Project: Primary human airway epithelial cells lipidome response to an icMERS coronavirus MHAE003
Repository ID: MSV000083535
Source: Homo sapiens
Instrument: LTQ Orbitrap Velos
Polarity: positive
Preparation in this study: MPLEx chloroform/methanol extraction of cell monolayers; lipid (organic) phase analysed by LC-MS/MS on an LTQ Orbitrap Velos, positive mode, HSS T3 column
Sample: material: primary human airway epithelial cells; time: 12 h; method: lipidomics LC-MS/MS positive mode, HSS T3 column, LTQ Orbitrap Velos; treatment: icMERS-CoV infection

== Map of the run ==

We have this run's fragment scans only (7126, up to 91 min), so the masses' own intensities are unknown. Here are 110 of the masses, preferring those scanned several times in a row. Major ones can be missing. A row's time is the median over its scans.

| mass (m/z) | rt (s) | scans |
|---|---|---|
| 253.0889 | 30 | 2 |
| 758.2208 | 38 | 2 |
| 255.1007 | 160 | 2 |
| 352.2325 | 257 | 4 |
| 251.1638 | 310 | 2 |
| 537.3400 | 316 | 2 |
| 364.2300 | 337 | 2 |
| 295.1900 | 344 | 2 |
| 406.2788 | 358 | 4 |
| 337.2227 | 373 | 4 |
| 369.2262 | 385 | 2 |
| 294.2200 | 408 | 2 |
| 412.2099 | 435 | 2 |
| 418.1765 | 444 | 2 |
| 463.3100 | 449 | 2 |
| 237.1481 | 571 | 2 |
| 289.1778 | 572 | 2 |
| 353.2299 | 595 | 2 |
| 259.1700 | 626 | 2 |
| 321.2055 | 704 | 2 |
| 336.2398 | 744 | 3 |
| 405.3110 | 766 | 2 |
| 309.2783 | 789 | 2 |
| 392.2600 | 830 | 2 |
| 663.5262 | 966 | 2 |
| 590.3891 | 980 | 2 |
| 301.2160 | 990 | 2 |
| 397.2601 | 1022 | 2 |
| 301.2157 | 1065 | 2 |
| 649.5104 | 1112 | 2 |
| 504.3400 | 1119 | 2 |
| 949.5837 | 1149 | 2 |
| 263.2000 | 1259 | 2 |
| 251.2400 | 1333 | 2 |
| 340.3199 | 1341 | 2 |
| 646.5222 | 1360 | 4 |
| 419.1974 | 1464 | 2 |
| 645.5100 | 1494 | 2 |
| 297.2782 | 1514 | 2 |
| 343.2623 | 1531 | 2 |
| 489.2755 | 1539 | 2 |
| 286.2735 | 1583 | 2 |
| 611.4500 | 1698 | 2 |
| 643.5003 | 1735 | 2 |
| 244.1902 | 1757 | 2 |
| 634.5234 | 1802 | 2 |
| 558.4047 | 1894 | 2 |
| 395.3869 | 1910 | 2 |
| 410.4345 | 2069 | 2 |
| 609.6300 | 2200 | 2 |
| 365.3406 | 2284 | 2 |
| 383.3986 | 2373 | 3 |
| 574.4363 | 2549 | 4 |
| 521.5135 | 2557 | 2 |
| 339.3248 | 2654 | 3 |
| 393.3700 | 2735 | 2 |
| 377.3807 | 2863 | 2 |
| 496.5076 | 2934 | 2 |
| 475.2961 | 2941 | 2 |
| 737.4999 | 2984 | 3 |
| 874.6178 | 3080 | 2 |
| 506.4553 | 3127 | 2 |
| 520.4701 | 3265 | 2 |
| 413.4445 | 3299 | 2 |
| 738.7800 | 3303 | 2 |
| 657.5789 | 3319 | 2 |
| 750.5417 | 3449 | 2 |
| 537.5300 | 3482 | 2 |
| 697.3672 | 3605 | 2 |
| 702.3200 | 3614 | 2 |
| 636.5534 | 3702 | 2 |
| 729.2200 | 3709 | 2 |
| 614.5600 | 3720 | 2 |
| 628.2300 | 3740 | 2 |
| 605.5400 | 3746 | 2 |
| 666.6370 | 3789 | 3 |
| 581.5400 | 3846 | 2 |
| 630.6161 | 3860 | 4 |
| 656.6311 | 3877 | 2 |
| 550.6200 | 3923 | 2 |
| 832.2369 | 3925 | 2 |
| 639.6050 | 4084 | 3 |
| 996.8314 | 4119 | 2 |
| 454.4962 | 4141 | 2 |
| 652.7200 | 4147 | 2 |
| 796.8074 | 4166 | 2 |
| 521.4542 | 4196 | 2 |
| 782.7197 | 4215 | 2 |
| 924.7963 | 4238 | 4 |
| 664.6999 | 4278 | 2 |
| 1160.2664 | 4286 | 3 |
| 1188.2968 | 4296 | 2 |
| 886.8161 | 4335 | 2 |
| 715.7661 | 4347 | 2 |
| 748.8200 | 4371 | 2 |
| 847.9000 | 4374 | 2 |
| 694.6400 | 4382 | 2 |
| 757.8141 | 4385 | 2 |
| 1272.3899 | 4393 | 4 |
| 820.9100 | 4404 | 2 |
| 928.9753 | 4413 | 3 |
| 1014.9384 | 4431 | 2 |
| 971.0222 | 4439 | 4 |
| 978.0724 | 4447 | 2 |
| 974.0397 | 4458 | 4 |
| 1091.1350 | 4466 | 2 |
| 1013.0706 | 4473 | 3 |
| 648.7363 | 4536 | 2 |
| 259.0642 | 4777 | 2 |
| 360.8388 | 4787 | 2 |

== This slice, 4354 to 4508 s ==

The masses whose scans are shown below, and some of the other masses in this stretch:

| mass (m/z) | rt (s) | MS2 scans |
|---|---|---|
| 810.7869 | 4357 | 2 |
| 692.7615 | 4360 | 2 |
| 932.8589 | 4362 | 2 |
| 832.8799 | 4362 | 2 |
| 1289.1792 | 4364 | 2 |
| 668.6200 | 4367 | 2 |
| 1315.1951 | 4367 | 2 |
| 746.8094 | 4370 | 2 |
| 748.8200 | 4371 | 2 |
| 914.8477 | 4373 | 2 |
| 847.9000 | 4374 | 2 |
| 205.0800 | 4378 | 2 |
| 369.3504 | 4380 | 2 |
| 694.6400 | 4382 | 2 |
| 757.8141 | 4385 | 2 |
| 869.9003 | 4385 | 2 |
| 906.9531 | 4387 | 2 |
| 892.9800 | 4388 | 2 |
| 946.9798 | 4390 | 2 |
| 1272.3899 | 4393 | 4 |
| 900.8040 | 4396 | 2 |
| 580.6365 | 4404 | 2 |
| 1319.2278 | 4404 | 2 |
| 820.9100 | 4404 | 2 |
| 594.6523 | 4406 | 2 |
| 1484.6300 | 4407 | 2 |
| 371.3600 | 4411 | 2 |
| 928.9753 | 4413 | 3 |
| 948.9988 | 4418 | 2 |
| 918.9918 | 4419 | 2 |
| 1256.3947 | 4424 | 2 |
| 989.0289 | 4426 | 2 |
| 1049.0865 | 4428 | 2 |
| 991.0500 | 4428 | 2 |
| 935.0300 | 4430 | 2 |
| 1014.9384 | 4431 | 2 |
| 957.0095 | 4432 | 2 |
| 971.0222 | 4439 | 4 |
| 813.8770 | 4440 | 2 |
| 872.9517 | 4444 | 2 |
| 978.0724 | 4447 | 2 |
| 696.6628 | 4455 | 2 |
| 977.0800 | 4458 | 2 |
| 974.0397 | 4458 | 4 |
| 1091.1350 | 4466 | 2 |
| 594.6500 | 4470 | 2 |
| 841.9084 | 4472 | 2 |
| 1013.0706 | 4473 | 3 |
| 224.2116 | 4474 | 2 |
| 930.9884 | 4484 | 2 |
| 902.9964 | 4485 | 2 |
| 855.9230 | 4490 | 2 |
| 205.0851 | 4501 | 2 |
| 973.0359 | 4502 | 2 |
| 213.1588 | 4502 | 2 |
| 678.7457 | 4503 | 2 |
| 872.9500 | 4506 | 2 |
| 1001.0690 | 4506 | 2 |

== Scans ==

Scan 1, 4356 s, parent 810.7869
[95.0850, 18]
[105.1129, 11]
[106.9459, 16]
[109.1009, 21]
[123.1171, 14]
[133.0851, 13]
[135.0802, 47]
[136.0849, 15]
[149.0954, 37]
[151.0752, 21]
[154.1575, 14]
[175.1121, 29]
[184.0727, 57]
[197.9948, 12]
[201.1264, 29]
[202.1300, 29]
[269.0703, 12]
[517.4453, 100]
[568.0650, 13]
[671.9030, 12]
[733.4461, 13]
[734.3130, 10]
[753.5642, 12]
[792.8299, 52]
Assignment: Low-mass fragments fit 154.1575 C10H20N+, 123.1171 C9H15+, 109.1009 C8H13+, 105.1129 C3H13N4+, 95.0850 C7H11+.

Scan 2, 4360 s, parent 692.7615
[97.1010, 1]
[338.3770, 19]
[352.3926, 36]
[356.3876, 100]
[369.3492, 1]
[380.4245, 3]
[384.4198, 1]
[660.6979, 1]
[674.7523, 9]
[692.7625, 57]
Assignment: Ranked ion formulas (unconfirmed): C47H98NO+, score 0.89. Top candidate: [M+H]+ of C47H97NO. Assuming C47H98NO+: assigned ions: 674.7523 C47H96N+, 356.3876 C23H50NO+, 352.3926 C24H50N+, 338.3770 C23H48N+.

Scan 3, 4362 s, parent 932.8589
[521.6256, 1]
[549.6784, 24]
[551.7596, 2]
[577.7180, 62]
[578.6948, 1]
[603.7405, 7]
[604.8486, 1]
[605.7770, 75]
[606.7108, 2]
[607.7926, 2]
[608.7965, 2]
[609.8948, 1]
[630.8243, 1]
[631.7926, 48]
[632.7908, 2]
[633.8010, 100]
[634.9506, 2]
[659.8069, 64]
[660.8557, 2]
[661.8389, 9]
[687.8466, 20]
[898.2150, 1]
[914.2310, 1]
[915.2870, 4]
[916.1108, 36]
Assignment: Ion formula probably C59H114NO6+.

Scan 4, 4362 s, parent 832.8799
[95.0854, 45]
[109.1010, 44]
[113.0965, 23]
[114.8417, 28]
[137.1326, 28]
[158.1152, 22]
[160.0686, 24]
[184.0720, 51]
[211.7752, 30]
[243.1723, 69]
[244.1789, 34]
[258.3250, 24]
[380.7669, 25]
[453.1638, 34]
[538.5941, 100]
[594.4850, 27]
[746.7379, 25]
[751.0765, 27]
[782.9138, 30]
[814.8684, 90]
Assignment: Mass differences fit H2O to 814.8684. Low-mass fragments fit 137.1326 C10H17+, 113.0965 C7H13O+, 109.1010 C8H13+, 95.0854 C7H11+.

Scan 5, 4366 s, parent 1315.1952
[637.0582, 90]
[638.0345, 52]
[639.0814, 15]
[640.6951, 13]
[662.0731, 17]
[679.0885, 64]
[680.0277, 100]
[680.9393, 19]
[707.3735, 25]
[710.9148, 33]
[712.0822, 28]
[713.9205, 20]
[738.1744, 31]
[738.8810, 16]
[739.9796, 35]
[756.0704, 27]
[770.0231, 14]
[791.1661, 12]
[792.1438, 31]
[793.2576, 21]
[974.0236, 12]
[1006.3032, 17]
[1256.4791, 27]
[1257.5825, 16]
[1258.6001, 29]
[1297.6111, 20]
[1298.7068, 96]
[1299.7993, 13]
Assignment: Ion formula probably C90H156NO4+. This ion alone may not settle the call. Much of the strong signal is not assigned to this ion.

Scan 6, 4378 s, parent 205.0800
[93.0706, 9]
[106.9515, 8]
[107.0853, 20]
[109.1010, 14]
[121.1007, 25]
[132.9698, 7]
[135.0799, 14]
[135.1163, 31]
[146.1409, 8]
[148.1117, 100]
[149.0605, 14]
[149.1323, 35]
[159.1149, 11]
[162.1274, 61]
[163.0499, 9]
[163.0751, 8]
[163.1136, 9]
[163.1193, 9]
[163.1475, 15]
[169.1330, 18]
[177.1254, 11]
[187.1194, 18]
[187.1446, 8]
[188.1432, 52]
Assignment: Low-mass fragments fit 93.0706 C7H9+.

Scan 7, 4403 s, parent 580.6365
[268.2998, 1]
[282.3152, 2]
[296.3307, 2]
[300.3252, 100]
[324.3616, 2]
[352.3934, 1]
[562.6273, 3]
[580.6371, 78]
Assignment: Composition C39H82NO+; not identified further. Likely class: Organonitrogen compounds.
Peaks: 300.3252 C19H42NO+; 580.6371 C39H82NO+ precursor

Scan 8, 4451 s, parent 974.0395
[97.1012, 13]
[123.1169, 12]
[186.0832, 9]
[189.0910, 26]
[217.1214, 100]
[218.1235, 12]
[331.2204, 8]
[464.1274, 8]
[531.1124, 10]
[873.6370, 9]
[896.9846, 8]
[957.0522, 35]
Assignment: Low-mass fragments fit 123.1169 C9H15+, 97.1012 C7H13+.

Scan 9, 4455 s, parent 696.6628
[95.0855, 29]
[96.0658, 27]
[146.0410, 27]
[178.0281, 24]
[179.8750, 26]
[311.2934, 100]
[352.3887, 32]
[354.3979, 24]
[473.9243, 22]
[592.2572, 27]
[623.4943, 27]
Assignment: Ion formula probably C47H86NO2+.

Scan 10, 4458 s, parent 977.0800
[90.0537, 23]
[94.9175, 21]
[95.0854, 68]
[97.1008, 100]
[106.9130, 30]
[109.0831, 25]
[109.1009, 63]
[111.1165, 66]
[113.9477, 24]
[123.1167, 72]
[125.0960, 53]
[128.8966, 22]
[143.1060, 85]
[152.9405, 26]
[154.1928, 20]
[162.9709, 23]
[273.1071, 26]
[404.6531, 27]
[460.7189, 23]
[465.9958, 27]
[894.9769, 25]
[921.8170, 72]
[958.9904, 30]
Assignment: Low-mass fragments fit 123.1167 C9H15+, 111.1165 C8H15+, 109.1009 C8H13+, 97.1008 C7H13+, 95.0854 C7H11+, 90.0537 C3H8NO2+.

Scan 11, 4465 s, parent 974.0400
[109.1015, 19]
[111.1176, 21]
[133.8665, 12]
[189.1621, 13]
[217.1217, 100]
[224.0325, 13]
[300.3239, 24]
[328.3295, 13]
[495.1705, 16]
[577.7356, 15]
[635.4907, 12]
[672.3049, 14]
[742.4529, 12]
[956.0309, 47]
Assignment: Mass differences fit H2O to 956.0309. Low-mass fragments fit 111.1176 C8H15+, 109.1015 C8H13+.

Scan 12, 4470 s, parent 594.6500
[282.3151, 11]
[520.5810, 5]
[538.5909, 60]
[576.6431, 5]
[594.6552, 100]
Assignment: Ion formula probably C40H84NO+. Likely class: Organonitrogen compounds.
Peaks: 282.3151 C19H40N+; 520.5810 C36H74N+; 538.5909 C36H76NO+; 576.6431 C40H82N+; 594.6552 C40H84NO+ precursor
Possible structures for C40H83NO [M+H]+ (probability): CCCCCCCCCCCCCCCCCC[N+]([O-])(CCCCCCCCCCCCCCCCCC)C(C)(C)C (in silico), p=0.05; N-butyl-N-octadecyloctadecan-1-amine oxide, CCCCCCCCCCCCCCCCCC[N+]([O-])(CCCC)CCCCCCCCCCCCCCCCCC, p=0.05; none of these, p=0.90

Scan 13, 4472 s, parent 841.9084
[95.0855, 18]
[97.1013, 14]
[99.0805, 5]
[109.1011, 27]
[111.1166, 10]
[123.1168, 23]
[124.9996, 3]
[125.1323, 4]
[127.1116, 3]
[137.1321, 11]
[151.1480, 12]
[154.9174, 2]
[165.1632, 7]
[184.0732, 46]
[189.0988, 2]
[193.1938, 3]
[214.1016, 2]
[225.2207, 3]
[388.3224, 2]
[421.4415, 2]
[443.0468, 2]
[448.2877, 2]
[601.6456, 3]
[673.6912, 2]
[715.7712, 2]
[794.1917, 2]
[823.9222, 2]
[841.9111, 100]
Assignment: Low-mass fragments fit 165.1632 C12H21+, 151.1480 C11H19+, 137.1321 C10H17+, 125.1323 C9H17+, 123.1168 C9H15+, 111.1166 C8H15+, 109.1011 C8H13+, 97.1013 C7H13+, 95.0855 C7H11+.

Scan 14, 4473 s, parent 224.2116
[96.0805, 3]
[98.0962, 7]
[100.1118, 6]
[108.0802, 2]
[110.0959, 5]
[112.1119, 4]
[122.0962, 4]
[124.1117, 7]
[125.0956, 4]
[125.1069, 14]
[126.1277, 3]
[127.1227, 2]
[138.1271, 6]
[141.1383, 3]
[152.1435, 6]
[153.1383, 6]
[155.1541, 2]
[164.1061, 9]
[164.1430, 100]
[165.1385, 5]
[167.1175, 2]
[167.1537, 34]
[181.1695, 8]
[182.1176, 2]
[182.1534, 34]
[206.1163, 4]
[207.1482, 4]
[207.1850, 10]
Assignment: Likely formula C13H25N3 ([M+H]+, ion C13H26N3+).
Peaks: 98.0962 C6H12N+; 100.1118 C6H14N+; 110.0959 C7H12N+; 112.1119 C7H14N+; 122.0962 C8H12N+; 124.1117 C8H14N+; 125.1069 C7H13N2+; 138.1271 C9H16N+; 152.1435 C10H18N+; 153.1383 C9H17N2+; 164.1430 C11H18N+; 165.1385 C10H17N2+; 167.1537 C10H19N2+; 181.1695 C11H21N2+; 207.1850 C13H23N2+
Possible structures for C13H25N3 [M+H]+ (probability): CC(C)C1N2CC3(C)CN1CC(C)(C2)C3N, p=0.11; none of these, p=0.89

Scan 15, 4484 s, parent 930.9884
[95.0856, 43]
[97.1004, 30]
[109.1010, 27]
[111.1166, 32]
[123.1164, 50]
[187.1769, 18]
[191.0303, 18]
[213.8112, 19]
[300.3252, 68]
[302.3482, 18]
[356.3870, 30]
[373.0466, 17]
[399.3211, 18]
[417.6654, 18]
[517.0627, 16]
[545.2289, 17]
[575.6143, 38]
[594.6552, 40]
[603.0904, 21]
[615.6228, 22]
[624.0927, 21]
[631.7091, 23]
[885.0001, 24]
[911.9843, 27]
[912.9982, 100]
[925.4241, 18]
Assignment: Low-mass fragments fit 123.1164 C9H15+, 111.1166 C8H15+, 109.1010 C8H13+, 97.1004 C7H13+, 95.0856 C7H11+.

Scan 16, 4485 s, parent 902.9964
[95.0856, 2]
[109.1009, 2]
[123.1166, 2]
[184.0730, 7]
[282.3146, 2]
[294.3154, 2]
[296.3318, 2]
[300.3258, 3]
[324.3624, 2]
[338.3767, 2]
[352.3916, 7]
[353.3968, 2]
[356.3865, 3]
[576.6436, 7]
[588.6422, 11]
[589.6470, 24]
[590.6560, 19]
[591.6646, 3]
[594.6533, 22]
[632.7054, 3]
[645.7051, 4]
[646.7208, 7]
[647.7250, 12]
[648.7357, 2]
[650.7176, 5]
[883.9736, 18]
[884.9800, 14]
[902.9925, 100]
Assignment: Low-mass fragments fit 123.1166 C9H15+, 109.1009 C8H13+, 95.0856 C7H11+.

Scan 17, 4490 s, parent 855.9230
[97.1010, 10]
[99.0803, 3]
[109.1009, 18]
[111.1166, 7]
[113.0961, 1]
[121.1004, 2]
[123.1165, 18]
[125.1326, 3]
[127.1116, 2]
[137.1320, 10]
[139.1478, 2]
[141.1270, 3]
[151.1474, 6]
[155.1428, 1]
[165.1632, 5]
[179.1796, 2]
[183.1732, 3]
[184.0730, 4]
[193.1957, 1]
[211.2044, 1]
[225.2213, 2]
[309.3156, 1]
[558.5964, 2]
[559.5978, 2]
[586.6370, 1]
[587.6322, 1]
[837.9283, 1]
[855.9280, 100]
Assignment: Low-mass fragments fit 165.1632 C12H21+, 151.1474 C11H19+, 139.1478 C10H19+, 137.1320 C10H17+, 125.1326 C9H17+, 123.1165 C9H15+, 121.1004 C9H13+, 111.1166 C8H15+, 109.1009 C8H13+, 97.1010 C7H13+.

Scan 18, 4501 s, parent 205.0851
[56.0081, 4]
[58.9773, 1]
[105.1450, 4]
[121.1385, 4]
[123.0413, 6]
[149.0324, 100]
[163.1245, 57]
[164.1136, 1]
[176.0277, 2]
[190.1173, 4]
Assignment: Ion formula probably C12H13O3+. This scan alone may not settle the call. Much of the strong signal is not assigned to this ion.

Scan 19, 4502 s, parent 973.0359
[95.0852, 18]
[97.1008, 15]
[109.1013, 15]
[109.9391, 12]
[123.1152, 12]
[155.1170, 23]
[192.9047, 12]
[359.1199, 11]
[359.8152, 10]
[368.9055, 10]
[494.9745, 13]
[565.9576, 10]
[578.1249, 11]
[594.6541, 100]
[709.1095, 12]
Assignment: Low-mass fragments fit 109.1013 C8H13+, 97.1008 C7H13+, 95.0852 C7H11+.

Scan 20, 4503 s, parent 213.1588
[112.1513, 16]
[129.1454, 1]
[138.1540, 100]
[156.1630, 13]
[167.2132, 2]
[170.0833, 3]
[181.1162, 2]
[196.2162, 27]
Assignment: Ion formula probably C11H21N2O2+. Much of the strong signal is not assigned to this ion.

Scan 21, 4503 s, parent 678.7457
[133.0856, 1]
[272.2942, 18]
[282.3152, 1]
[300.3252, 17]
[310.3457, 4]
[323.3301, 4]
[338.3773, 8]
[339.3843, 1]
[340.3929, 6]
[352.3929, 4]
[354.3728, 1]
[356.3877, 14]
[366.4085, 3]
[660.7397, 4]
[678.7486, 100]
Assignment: Ranked ion formulas (unconfirmed): C46H96NO+, score 0.75. Assuming C46H96NO+: fragments: 660.7397 C46H94N+, 366.4085 C25H52N+, 356.3877 C23H50NO+, 352.3929 C24H50N+, 340.3929 C23H50N+, 338.3773 C23H48N+, 323.3301 C22H43O+, 310.3457 C21H44N+, 300.3252 C19H42NO+, 282.3152 C19H40N+, 272.2942 C17H38NO+.

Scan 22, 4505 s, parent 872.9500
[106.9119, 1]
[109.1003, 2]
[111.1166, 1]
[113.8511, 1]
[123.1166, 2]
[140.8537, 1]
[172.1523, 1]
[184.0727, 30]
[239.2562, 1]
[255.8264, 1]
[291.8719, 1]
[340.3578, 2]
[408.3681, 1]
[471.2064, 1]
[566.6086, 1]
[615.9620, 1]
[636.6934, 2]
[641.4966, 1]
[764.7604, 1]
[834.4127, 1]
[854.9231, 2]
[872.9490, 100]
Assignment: Low-mass fragments fit 123.1166 C9H15+, 109.1003 C8H13+.

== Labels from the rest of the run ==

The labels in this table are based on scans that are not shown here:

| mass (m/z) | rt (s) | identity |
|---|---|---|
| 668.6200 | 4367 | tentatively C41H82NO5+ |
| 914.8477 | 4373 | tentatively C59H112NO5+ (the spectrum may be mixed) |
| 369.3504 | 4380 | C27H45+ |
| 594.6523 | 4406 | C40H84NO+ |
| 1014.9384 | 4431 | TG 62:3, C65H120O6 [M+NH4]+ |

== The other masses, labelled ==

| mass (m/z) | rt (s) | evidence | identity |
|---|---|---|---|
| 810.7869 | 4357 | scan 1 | unknown |
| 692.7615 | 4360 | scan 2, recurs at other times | unknown (perhaps background, or a peak's tail) |
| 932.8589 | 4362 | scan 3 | tentatively C59H114NO6+ |
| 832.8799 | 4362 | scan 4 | unknown |
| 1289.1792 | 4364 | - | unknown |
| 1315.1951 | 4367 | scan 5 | tentatively C90H156NO4+ (the spectrum may be mixed) |
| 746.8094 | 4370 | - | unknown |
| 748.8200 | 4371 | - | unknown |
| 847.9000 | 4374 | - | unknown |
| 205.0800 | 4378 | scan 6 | unknown |
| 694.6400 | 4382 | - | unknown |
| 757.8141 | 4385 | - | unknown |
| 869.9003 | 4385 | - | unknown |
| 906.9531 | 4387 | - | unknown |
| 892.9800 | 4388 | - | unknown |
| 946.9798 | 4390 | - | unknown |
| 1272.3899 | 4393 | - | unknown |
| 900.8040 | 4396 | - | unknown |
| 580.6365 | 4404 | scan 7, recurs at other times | C39H82NO+ (perhaps background, or a peak's tail) |
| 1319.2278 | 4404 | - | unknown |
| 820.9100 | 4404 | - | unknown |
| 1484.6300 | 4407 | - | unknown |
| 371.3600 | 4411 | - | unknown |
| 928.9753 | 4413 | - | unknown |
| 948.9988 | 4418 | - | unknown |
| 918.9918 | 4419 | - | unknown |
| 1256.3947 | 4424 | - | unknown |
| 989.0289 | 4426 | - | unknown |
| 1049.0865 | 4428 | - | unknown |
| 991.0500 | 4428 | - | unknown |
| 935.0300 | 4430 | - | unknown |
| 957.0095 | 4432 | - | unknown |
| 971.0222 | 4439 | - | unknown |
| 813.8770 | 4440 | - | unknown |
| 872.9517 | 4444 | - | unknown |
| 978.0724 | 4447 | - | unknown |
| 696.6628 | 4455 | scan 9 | tentatively C47H86NO2+ |
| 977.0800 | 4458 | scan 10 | unknown |
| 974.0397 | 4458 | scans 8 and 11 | unknown |
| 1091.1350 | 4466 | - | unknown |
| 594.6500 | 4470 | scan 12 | tentatively C40H84NO+ |
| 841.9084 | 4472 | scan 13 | unknown |
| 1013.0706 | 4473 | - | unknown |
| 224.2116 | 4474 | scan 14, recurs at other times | probably C13H25N3 [M+H]+ (perhaps background, or a peak's tail) |
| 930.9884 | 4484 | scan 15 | unknown |
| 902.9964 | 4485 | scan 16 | unknown |
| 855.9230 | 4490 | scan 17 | unknown |
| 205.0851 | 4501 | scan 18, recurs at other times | tentatively C12H13O3+ (the spectrum may be mixed) (perhaps background, or a peak's tail) |
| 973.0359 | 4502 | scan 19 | unknown |
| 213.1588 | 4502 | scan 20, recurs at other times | tentatively C11H21N2O2+ (the spectrum may be mixed) (perhaps background, or a peak's tail) |
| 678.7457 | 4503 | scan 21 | unknown |
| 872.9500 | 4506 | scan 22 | unknown |
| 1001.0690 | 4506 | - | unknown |